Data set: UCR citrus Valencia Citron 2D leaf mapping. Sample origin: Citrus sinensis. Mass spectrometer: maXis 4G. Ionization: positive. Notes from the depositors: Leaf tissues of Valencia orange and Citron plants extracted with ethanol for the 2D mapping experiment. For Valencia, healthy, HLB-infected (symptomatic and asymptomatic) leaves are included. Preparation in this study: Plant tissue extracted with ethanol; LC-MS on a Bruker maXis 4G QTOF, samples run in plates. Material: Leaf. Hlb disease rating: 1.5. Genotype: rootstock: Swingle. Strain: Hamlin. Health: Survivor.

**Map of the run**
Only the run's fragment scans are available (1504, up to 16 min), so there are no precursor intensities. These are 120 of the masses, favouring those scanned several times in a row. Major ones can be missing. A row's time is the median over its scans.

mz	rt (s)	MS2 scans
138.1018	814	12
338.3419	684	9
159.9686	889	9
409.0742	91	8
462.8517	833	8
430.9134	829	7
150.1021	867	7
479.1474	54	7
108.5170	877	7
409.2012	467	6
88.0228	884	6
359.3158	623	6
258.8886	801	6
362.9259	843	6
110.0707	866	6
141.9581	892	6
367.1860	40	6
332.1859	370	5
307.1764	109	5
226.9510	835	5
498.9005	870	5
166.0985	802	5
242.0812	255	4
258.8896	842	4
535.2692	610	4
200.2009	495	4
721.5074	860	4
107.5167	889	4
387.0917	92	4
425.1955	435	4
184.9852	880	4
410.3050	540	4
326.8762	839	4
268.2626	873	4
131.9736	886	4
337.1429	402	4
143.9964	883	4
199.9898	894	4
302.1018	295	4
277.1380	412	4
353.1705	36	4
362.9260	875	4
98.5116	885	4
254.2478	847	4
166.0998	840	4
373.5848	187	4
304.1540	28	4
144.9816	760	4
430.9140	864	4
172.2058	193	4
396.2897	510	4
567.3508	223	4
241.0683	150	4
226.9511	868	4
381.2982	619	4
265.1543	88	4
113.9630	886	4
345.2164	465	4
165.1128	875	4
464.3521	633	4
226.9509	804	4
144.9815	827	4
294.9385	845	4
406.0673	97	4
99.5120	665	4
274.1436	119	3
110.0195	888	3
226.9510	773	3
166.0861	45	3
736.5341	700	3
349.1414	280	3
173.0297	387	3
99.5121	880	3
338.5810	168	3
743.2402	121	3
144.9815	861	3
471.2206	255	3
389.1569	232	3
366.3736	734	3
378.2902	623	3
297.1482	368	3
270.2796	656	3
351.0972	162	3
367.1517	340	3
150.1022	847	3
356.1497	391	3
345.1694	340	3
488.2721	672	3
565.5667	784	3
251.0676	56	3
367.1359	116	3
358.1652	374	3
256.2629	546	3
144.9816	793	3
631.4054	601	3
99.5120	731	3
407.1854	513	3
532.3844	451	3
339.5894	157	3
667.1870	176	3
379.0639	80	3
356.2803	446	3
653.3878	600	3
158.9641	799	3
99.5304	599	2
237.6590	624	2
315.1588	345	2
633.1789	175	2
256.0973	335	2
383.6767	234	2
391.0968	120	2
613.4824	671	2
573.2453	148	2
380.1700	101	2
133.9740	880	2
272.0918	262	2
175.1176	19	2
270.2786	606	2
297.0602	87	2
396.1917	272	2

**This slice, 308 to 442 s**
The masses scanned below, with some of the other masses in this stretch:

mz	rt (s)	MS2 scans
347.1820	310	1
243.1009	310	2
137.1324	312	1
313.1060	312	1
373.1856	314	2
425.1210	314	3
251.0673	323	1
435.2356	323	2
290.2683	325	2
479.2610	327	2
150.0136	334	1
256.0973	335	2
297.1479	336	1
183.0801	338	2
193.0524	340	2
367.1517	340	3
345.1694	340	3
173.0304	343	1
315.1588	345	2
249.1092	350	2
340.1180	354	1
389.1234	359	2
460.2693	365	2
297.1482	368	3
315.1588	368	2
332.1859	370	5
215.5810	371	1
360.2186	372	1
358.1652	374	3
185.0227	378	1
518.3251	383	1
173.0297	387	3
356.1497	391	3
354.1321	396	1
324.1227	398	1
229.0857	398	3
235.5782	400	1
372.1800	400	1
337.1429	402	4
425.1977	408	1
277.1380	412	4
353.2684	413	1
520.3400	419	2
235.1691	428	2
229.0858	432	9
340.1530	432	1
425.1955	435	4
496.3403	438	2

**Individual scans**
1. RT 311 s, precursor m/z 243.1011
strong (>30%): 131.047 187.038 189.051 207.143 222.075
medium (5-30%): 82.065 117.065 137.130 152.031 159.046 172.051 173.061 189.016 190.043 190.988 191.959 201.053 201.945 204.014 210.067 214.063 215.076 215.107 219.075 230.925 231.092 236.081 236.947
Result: Mass differences fit CO to 215.107, C3H6 to 201.053, C4H8 to 187.038. Low-mass fragments fit 82.065 C5H8N+. No confident formula. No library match.

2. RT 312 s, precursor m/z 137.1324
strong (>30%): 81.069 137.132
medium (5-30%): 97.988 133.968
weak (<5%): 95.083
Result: Ion formula C10H17+; adduct and structure open.
Assigned peaks: 81.069 C6H9+ (loss of C4H8) | 137.132 precursor

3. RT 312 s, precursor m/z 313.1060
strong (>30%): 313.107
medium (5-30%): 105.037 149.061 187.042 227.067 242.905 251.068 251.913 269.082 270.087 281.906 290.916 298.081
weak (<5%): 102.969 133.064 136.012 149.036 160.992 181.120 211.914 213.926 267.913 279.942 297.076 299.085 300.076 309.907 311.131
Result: Likely formula C18H16O5 ([M+H]+, ion C18H17O5+).

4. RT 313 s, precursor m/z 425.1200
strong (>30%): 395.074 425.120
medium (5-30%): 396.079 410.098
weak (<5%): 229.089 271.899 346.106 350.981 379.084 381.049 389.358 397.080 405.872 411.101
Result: Likely formula C21H22O8 ([M+Na]+, ion C21H22NaO8+). A better scan would help confirm this.
Assigned peaks: 395.074 C19H16NaO8+ (loss of C2H6) | 425.120 precursor

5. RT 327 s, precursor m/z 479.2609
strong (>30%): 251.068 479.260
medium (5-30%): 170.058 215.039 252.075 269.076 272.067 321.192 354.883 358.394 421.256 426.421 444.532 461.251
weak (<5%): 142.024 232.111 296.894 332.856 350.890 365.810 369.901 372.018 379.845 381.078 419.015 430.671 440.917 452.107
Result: Mass differences fit H2O to 461.251. No confident formula. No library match.

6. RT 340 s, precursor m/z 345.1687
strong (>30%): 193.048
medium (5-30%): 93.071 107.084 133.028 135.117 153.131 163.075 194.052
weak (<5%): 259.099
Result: Ion formula C20H25O5+; adduct and structure open. Class: Coumarins and derivatives.
Assigned peaks: 93.071 C7H9+ | 107.084 C8H11+ | 133.028 C8H5O2+ | 135.117 C10H15+ | 163.075 C10H11O2+ (loss of C10H14O3) | 193.048 C10H9O4+ (loss of C10H16O)
Chance of each structure for C20H24O5 [M+H]+: COc1cc2ccc(=O)oc2cc1OCC=C(C)CCC=C(C)CO (10%) | C=C(C)C(O)CCC(C)=CCOc1cc2oc(=O)ccc2cc1OC (7%) | something else (83%)

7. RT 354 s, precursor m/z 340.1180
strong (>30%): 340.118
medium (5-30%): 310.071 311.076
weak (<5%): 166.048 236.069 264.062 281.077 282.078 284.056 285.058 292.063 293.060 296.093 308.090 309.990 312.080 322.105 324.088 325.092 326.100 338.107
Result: Likely formula C19H17NO5 ([M+H]+, ion C19H18NO5+). Class: Quinolines and derivatives.
Assigned peaks: 236.069 C15H10NO2+ (loss of C4H8O3) | 282.078 C16H12NO4+ (loss of C3H6O) | 284.056 C15H10NO5+ (loss of C4H8) | 296.093 C17H14NO4+ (loss of C2H4O) | 308.090 C18H14NO4+ (loss of CH4O) | 310.071 C17H12NO5+ (loss of C2H6) | 322.105 C19H16NO4+ (loss of H2O) | 324.088 C18H14NO5+ (loss of CH4) | 326.100 C18H16NO5+ (loss of CH2) | 340.118 precursor
Chance of each structure for C19H17NO5 [M+H]+: COc1c(O)ccc2c(=O)c3c(O)cc4c(c3[nH]c12)C=CC(C)(C)O4 (20%) | Citracridone III, Cn1c2c(O)c(O)ccc2c(=O)c2c(O)cc3c(c21)C=CC(C)(C)O3 (5%) | something else (75%)

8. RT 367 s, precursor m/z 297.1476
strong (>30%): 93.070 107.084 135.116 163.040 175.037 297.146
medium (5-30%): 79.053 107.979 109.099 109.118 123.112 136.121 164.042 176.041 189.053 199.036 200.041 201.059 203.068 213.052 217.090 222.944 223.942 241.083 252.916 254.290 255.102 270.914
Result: Ion formula C19H21O3+; adduct and structure open. A better scan would help confirm this.
Assigned peaks: 79.053 C6H7+ | 93.070 C7H9+ | 107.084 C8H11+ (loss of C11H10O3) | 135.116 C10H15+ (loss of C9H6O3) | 163.040 C9H7O3+ (loss of C10H14) | 175.037 C10H7O3+ (loss of C9H14) | 203.068 C12H11O3+ (loss of C7H10) | 255.102 C16H15O3+ (loss of C3H6) | 297.146 precursor

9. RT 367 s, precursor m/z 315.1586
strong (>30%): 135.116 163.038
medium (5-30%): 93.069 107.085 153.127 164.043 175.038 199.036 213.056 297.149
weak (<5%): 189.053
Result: Ion formula C19H23O4+; adduct and structure open.
Assigned peaks: 93.069 C7H9+ | 107.085 C8H11+ | 135.116 C10H15+ (loss of C9H8O4) | 153.127 C10H17O+ (loss of C9H6O3) | 163.038 C9H7O3+ (loss of C10H16O) | 175.038 C10H7O3+ (loss of C9H16O) | 189.053 C11H9O3+ (loss of C8H14O) | 213.056 C13H9O3+ (loss of C6H14O) | 297.149 C19H21O3+ (loss of H2O)

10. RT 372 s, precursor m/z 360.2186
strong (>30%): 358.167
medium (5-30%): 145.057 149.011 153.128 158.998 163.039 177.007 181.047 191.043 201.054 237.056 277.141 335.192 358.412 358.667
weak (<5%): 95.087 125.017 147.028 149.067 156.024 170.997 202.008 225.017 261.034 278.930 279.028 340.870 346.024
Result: Tentative composition C21H30NO4+. A better scan would help confirm this. Much of the strong signal is not assigned to this ion.

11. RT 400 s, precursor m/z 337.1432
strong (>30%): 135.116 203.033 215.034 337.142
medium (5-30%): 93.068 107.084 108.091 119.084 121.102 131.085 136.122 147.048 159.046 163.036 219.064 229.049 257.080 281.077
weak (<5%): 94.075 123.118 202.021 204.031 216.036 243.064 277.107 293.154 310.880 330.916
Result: Ion formula C21H21O4+; adduct and structure open.
Assigned peaks: 107.084 C8H11+ | 121.102 C9H13+ | 123.118 C9H15+ | 131.085 C10H11+ | 135.116 C10H15+ | 203.033 C11H7O4+ (loss of C10H14) | 215.034 C12H7O4+ (loss of C9H14) | 219.064 C12H11O4+ (loss of C9H10) | 229.049 C13H9O4+ (loss of C8H12) | 243.064 C14H11O4+ (loss of C7H10) | 257.080 C15H13O4+ (loss of C6H8) | 293.154 C20H21O2+ (loss of CO2) | 337.142 precursor

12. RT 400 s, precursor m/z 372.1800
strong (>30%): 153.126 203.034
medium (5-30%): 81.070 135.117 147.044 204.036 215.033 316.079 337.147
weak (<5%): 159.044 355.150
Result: Likely formula C21H22O5 ([M+NH4]+, ion C21H26NO5+). Class: Coumarins and derivatives.
Assigned peaks: 81.070 C6H9+ | 135.117 C10H15+ | 147.044 C9H7O2+ | 153.126 C10H17O+ | 159.044 C10H7O2+ | 203.034 C11H7O4+ (loss of C10H19NO) | 215.033 C12H7O4+ (loss of C9H19NO)
Chance of each structure for C21H22O5 [M+NH4]+: Epoxybergamottin, CC(=CCOc1c2ccoc2cc2oc(=O)ccc12)CCC1OC1(C)C (17%) | something else (83%)

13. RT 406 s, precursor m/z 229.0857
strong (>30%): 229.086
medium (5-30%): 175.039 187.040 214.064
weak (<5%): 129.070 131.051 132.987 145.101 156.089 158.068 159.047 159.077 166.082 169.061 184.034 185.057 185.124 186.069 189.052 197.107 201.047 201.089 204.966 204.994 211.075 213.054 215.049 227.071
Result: Ion formula C14H13O3+; adduct and structure open.
Assigned peaks: 129.070 C10H9+ (loss of C4H4O3) | 145.101 C11H13+ (loss of C3O3) | 175.039 C10H7O3+ (loss of C4H6) | 187.040 C11H7O3+ (loss of C3H6) | 201.089 C13H13O2+ (loss of CO) | 211.075 C14H11O2+ (loss of H2O) | 213.054 C13H9O3+ (loss of CH4) | 229.086 precursor
Chance of each structure: Seselin, CC1(C)C=Cc2c(ccc3ccc(=O)oc23)O1 as [M+H]+ (24%) | Marmesin, CC(C)(O)C1Cc2cc3ccc(=O)oc3cc2O1 as [M+H-H2O]+ (9%) | 2-prop-1-en-2-yl-2,3-dihydrofuro[2,3-g]chromen-6-one, C=C(C)C1Cc2cc3oc(=O)ccc3cc2O1 as [M+H]+ (8%) | something else (59%)

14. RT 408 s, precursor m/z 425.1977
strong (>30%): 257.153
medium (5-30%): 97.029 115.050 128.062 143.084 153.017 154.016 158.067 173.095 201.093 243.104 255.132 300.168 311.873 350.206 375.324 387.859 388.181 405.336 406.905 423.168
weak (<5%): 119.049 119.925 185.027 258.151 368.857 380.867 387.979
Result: Tentative composition C25H29O6+. Class: Linear 1,3-diarylpropanoids.
Assigned peaks: 97.029 C5H5O2+ | 119.049 C8H7O+ | 143.084 C11H11+ | 153.017 C7H5O4+ | 173.095 C12H13O+ | 257.153 C17H21O2+ (loss of C8H8O4)
Chance of each structure for C25H28O6 [M+H]+: Sigmoidin A, CC(C)=CCc1cc(C2CC(=O)c3c(O)cc(O)cc3O2)c(CC=C(C)C)c(O)c1O (24%) | something else (76%)

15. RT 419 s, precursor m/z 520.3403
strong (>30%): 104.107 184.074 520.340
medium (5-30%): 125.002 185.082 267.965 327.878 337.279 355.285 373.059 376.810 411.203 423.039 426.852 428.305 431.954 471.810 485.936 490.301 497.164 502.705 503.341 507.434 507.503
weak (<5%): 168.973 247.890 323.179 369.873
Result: Lipid: LPC 18:2 (C26H50NO7P, [M+H]+). Double-bond position and branching are not determined.
Assigned peaks: 104.107 C5H14NO+ | 184.074 C5H15NO4P+ | 185.082 C9H13O4+ | 355.285 C21H39O4+ (loss of C5H12NO3P) | 520.340 precursor

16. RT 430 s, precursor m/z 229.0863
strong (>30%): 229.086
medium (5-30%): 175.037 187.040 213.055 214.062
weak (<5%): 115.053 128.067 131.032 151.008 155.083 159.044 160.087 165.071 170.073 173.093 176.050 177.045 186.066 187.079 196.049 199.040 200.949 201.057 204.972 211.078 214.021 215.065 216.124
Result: Ion formula C14H13O3+; adduct and structure open.
Assigned peaks: 115.053 C9H7+ (loss of C5H6O3) | 159.044 C10H7O2+ (loss of C4H6O) | 165.071 C13H9+ (loss of CH2O2 + H2O) | 187.040 C11H7O3+ (loss of C3H6) | 199.040 C12H7O3+ (loss of C2H6) | 213.055 C13H9O3+ (loss of CH4) | 229.086 precursor
Chance of each structure for C14H12O3 [M+H]+: Seselin, CC1(C)C=Cc2c(ccc3ccc(=O)oc23)O1 (24%) | something else (76%)

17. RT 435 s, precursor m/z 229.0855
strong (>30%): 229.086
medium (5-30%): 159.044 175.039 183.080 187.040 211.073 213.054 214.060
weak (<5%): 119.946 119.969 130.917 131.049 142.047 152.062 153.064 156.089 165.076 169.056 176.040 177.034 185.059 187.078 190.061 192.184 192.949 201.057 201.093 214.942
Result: Ion formula C14H13O3+; adduct and structure open.
Assigned peaks: 131.049 C9H7O+ (loss of C5H6O2) | 159.044 C10H7O2+ (loss of C4H6O) | 175.039 C10H7O3+ (loss of C4H6) | 183.080 C13H11O+ (loss of CH2O2) | 185.059 C12H9O2+ (loss of C2H4O) | 187.040 C11H7O3+ (loss of C3H6) | 201.093 C13H13O2+ (loss of CO) | 211.073 C14H11O2+ (loss of H2O) | 213.054 C13H9O3+ (loss of CH4) | 229.086 precursor

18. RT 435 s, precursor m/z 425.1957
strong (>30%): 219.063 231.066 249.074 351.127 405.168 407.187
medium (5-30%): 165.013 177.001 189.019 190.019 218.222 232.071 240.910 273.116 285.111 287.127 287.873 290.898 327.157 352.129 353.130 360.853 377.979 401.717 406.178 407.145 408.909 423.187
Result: Ion formula C25H29O6+; adduct and structure open.
Assigned peaks: 231.066 C13H11O4+ (loss of C12H18O2) | 249.074 C13H13O5+ (loss of C12H16O) | 285.111 C17H17O4+ (loss of C8H12O2) | 287.127 C17H19O4+ (loss of C8H10O2) | 327.157 C20H23O4+ (loss of C5H6O2) | 407.187 C25H27O5+ (loss of H2O)

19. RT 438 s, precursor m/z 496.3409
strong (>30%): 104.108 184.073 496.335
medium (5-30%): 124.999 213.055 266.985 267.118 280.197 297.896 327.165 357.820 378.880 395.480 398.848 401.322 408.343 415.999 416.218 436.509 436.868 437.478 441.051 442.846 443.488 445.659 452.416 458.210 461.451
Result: lysophosphatidylcholine; LPC 16:0; C24H50NO7P; [M+H]+. Branching and the place of the chain on the backbone are not determined.
Assigned peaks: 104.108 C5H14NO+ | 124.999 C2H6O4P+ | 184.073 C5H15NO4P+ | 496.335 precursor

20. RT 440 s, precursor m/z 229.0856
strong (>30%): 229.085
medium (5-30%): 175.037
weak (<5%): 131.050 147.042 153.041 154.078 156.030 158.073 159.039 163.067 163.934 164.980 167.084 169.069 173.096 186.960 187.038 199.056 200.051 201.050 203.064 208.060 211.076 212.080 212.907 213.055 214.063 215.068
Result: Ion formula C14H13O3+; adduct and structure open.
Assigned peaks: 131.050 C9H7O+ (loss of C5H6O2) | 167.084 C13H11+ (loss of CH2O3) | 173.096 C12H13O+ (loss of C2O2) | 175.037 C10H7O3+ (loss of C4H6) | 187.038 C11H7O3+ (loss of C3H6) | 211.076 C14H11O2+ (loss of H2O) | 213.055 C13H9O3+ (loss of CH4) | 215.068 C13H11O3+ (loss of CH2) | 229.085 precursor
Chance of each structure: Marmesin, CC(C)(O)C1Cc2cc3ccc(=O)oc3cc2O1 as [M+H-H2O]+ (24%) | Seselin, CC1(C)C=Cc2c(ccc3ccc(=O)oc23)O1 as [M+H]+ (11%) | something else (65%)

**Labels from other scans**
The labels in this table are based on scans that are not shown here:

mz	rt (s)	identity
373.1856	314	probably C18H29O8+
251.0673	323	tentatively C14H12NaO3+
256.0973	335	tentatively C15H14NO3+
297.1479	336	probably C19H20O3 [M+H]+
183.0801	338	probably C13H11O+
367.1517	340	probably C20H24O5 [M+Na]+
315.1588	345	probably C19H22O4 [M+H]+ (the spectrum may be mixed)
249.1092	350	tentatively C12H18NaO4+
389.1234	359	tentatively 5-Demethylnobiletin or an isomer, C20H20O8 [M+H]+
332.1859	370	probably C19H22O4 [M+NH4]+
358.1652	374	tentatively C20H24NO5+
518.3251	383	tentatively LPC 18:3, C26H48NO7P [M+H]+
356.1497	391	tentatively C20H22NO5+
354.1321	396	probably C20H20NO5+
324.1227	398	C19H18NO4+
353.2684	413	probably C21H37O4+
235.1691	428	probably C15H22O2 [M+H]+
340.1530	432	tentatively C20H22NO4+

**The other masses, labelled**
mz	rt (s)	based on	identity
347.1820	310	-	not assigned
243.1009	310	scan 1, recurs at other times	not assigned (perhaps background, or a peak's tail)
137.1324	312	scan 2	C10H17+
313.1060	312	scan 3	probably C18H16O5 [M+H]+
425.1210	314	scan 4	probably C21H22O8 [M+Na]+
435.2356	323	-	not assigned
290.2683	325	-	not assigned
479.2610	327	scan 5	not assigned
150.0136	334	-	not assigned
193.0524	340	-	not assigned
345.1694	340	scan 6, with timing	probably [M+H]+ of the molecule that gives 367.1517 (C20H24O5)
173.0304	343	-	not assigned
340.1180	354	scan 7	probably C19H17NO5 [M+H]+
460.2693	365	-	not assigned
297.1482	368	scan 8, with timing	probably [M+H-H2O]+ of the molecule that gives 332.1859 (C19H22O4)
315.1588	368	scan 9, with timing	probably [M+H]+ of the molecule that gives 332.1859 (C19H22O4)
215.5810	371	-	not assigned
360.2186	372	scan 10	tentatively C21H30NO4+ (the spectrum may be mixed)
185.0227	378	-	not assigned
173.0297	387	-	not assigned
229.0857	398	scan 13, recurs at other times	C14H13O3+ (perhaps background, or a peak's tail)
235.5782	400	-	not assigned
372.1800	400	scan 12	probably C21H22O5 [M+NH4]+
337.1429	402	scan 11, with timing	probably [M+H-H2O]+ of the molecule that gives 372.1800 (C21H22O5)
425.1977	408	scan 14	tentatively C25H29O6+
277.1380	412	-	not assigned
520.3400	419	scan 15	LPC 18:2, C26H50NO7P [M+H]+
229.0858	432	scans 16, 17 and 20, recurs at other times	C14H13O3+ (perhaps background, or a peak's tail)
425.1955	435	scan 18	C25H29O6+
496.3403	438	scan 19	LPC 16:0, C24H50NO7P [M+H]+

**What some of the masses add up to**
- At 340 s, 2 masses probably come from one molecule, C20H24O5: 367.1517 [M+Na]+ and 345.1694 [M+H]+.
- At 370 s, 3 masses probably come from one molecule, C19H22O4: 332.1859 [M+NH4]+, 315.1588 [M+H]+ and 297.1482 [M+H-H2O]+.
- At 400 s, 2 masses probably come from one molecule, C21H22O5: 372.1800 [M+NH4]+ and 337.1429 [M+H-H2O]+.